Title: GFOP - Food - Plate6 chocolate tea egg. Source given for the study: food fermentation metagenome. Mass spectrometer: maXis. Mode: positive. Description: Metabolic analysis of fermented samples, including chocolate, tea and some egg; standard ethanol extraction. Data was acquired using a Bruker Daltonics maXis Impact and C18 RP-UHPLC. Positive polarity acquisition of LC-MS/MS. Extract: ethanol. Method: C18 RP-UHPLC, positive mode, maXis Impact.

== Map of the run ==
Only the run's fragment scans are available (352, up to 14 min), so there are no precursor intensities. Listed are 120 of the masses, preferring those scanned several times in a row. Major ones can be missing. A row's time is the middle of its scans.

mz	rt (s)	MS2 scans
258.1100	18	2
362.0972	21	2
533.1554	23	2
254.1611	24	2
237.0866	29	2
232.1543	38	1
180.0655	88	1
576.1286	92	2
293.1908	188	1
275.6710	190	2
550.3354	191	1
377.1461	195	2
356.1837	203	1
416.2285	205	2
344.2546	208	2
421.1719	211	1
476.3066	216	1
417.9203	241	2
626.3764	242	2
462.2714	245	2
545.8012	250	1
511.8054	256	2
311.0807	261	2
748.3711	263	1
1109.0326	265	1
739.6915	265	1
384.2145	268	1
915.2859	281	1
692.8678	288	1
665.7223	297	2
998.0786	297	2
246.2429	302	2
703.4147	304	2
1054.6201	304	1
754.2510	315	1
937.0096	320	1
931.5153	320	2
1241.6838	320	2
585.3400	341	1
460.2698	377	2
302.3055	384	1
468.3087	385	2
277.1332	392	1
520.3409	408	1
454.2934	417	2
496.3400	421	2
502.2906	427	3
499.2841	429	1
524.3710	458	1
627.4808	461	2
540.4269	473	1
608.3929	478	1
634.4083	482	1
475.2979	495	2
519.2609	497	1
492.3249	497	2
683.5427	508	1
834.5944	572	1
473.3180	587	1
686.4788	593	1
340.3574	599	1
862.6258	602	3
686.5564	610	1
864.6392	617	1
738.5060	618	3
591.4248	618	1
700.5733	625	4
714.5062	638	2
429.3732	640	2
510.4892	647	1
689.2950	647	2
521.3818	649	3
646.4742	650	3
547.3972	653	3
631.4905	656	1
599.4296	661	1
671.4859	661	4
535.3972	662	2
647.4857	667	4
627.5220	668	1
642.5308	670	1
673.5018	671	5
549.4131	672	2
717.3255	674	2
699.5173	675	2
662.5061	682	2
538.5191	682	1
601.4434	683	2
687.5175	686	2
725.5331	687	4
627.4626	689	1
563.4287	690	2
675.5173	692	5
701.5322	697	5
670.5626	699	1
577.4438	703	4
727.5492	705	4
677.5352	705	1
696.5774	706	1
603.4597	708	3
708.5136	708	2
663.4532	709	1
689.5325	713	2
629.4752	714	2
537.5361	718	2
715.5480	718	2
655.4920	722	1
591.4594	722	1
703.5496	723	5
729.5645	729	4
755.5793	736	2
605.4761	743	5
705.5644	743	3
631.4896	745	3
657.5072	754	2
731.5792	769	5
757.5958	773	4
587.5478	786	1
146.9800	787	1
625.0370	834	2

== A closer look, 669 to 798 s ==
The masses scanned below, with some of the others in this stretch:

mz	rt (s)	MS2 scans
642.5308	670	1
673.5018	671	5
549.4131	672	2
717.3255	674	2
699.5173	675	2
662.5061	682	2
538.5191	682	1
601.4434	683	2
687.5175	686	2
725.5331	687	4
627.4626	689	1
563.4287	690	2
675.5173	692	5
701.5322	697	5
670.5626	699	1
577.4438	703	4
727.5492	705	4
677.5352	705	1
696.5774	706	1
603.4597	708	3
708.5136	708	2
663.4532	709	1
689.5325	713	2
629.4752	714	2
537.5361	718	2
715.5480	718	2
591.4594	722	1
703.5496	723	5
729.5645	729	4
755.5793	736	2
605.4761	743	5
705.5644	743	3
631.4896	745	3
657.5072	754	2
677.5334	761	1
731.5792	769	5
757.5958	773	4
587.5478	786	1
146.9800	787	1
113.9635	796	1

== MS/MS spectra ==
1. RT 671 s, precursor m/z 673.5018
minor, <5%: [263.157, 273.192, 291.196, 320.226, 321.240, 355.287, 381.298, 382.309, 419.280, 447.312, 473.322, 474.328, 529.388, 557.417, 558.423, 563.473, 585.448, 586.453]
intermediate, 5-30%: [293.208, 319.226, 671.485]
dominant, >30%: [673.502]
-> Best ion formula, uncertain: C39H70NaO7+. (p = 0.73).
Fragment ions: 291.196 C18H27O3+ | 293.208 C16H30NaO3+ | 321.240 C18H34NaO3+ | 419.280 C25H39O5+ | 447.312 C27H43O5+ | 473.322 C27H46NaO5+ | 529.388 C31H54NaO5+ | 557.417 C33H58NaO5+ | 585.448 C35H62NaO5+ | 673.502 C39H70NaO7+ precursor

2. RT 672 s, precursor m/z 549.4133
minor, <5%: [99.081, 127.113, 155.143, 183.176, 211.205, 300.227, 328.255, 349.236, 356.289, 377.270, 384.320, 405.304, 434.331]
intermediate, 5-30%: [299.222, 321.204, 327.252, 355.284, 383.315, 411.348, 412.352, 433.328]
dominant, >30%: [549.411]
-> Best ion formula, uncertain: C31H58NaO6+.
Fragment ions: 99.081 C6H11O+ | 127.113 C8H15O+ | 155.143 C10H19O+ | 211.205 C14H27O+ | 299.222 C17H31O4+ | 321.204 C17H30NaO4+ | 349.236 C19H34NaO4+ | 411.348 C25H47O4+ | 433.328 C25H46NaO4+ | 549.411 C31H58NaO6+ precursor

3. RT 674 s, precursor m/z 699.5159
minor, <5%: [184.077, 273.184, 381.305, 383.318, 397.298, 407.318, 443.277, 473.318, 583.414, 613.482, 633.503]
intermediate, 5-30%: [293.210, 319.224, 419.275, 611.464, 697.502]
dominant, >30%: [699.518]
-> Best ion formula, uncertain: C41H72NaO7+. (p = 0.69).
Fragment ions: 273.184 C18H25O2+ | 293.210 C16H30NaO3+ | 319.224 C18H32NaO3+ | 419.275 C23H40NaO5+ | 443.277 C25H40NaO5+ | 699.518 C41H72NaO7+ precursor

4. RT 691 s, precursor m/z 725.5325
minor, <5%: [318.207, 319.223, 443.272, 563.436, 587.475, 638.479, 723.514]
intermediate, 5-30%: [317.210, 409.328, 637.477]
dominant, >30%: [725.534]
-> Formula candidates: C40H73N2O9+ 0.12.

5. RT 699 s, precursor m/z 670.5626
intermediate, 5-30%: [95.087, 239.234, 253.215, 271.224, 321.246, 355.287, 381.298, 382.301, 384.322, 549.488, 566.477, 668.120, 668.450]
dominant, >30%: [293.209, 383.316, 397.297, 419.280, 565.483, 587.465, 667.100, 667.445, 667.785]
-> Best ion formula, uncertain: C39H76NO7+.

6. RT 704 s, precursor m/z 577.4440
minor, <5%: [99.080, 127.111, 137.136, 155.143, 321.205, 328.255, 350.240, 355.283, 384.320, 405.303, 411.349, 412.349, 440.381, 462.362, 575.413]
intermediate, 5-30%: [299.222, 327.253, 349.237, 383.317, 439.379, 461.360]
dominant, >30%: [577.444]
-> Best ion formula, uncertain: C33H62NaO6+.
Fragment ions: 99.080 C6H11O+ | 155.143 C10H19O+ | 299.222 C17H31O4+ | 321.205 C17H30NaO4+ | 327.253 C19H35O4+ | 383.317 C23H43O4+ | 411.349 C25H47O4+ | 439.379 C27H51O4+ | 461.360 C27H50NaO4+ | 577.444 C33H62NaO6+ precursor

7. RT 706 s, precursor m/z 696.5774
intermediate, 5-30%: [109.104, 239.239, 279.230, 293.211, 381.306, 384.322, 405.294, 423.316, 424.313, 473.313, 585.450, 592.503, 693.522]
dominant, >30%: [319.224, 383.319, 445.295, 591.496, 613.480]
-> Best ion formula, uncertain: C41H78NO7+. This ion alone may not settle the call.

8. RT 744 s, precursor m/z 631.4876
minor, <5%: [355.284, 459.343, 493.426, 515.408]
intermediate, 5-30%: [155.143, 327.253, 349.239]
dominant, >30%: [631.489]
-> Best ion formula, uncertain: C37H68NaO6+.
Fragment ions: 155.143 C10H19O+ | 327.253 C19H35O4+ | 349.239 C21H33O4+ | 355.284 C21H39O4+ | 459.343 C27H48NaO4+ | 493.426 C31H57O4+ | 515.408 C31H56NaO4+ | 631.489 C37H68NaO6+ precursor

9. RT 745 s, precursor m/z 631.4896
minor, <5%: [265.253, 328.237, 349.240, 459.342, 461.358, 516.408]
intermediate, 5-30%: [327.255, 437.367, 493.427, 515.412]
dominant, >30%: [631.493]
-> The ion is C37H68NaO6+. This scan alone may not settle the call.

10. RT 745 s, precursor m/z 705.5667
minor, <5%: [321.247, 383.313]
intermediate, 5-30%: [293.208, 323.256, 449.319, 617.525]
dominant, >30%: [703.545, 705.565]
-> Best ion formula, uncertain: C41H78NaO7+. This scan alone may not settle the call.

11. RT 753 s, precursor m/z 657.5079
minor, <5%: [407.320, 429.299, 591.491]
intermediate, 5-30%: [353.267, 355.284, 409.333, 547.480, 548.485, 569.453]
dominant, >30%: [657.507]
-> The ion is C39H70NaO6+. (p = 0.95).
Fragment ions: 355.284 C21H39O4+ | 409.333 C25H45O4+ | 429.299 C25H42NaO4+ | 569.453 C35H62NaO4+ | 657.507 C39H70NaO6+ precursor

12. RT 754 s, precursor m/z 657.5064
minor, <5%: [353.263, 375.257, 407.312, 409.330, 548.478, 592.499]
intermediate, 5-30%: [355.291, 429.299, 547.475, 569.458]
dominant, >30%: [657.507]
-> Best ion formula, uncertain: C39H70NaO6+.
Fragment ions: 407.312 C23H44NaO4+ | 429.299 C25H42NaO4+ | 547.475 C35H63O4+ | 569.458 C37H61O4+ | 657.507 C39H70NaO6+ precursor

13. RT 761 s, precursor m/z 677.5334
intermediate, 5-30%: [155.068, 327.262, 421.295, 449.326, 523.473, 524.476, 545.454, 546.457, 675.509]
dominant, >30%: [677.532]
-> Best ion formula, uncertain: C39H74NaO7+.
Fragment ions: 155.068 C6H12NaO3+ | 421.295 C23H42NaO5+ | 449.326 C25H46NaO5+ | 523.473 C33H63O4+ | 545.454 C33H62NaO4+ | 677.532 C39H74NaO7+ precursor

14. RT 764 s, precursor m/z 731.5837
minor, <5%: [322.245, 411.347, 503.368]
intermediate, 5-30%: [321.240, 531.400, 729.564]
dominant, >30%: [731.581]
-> Best ion formula, uncertain: C43H80NaO7+.
Fragment ions: 321.240 C18H34NaO3+ | 411.347 C25H47O4+ | 503.368 C29H52NaO5+ | 531.400 C31H56NaO5+ | 731.581 C43H80NaO7+ precursor

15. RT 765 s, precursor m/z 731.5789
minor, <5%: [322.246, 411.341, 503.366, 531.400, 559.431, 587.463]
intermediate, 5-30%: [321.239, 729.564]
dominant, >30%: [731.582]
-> Best ion formula, uncertain: C43H80NaO7+.
Fragment ions: 321.239 C18H34NaO3+ | 531.400 C31H56NaO5+ | 559.431 C33H60NaO5+ | 587.463 C35H64NaO5+ | 731.582 C43H80NaO7+ precursor

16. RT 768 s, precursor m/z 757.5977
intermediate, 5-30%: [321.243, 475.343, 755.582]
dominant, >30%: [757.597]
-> Best ion formula, uncertain: C45H82NaO7+. This scan alone may not settle the call. (p = 0.66).
Fragment ions: 321.243 C20H33O3+ | 475.343 C29H47O5+ | 757.597 C45H82NaO7+ precursor

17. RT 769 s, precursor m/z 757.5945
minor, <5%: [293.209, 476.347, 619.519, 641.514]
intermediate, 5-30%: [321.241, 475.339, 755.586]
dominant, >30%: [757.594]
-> Best ion formula, uncertain: C45H82NaO7+.
Fragment ions: 293.209 C16H30NaO3+ | 475.339 C27H48NaO5+ | 641.514 C39H70NaO5+ | 757.594 C45H82NaO7+ precursor

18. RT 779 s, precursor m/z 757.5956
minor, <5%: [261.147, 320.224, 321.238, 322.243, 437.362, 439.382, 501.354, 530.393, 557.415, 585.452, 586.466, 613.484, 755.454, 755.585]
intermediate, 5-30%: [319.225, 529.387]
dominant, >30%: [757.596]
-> Best ion formula, uncertain: C45H82NaO7+.
Fragment ions: 261.147 C14H22NaO3+ | 319.225 C18H32NaO3+ | 321.238 C18H34NaO3+ | 501.354 C29H50NaO5+ | 529.387 C31H54NaO5+ | 557.415 C33H58NaO5+ | 757.596 C45H82NaO7+ precursor

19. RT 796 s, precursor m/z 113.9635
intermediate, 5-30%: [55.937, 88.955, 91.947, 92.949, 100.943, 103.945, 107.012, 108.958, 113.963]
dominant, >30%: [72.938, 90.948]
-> Likely inorganic or metal-containing ion. (p = 0.80)

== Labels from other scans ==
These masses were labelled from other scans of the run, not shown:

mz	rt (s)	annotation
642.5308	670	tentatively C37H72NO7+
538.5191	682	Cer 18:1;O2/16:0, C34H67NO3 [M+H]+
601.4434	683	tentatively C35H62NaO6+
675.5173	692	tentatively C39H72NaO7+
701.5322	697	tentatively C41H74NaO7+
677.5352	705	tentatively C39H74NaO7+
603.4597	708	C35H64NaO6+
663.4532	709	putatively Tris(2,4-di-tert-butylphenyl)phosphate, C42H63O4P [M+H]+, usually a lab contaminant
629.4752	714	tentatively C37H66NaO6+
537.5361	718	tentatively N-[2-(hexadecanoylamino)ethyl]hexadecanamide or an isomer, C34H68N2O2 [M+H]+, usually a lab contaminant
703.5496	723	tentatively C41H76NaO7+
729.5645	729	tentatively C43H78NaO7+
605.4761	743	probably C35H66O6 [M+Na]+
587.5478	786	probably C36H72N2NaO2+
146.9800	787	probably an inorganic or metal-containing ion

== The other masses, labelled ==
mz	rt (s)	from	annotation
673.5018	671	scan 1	tentatively C39H70NaO7+
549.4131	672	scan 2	tentatively C31H58NaO6+
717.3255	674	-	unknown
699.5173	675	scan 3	tentatively C41H72NaO7+
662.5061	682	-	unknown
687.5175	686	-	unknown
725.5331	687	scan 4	unknown
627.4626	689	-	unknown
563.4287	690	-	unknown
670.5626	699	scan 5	tentatively C39H76NO7+
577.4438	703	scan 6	tentatively C33H62NaO6+
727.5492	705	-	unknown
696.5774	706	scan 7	tentatively C41H78NO7+
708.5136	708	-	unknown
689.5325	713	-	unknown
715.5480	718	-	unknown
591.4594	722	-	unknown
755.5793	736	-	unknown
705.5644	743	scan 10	tentatively C41H78NaO7+
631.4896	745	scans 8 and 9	tentatively C37H68NaO6+
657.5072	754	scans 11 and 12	C39H70NaO6+
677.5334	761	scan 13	tentatively C39H74NaO7+
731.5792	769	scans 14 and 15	tentatively C43H80NaO7+
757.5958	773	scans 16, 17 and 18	tentatively C45H82NaO7+
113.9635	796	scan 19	probably an inorganic or metal-containing ion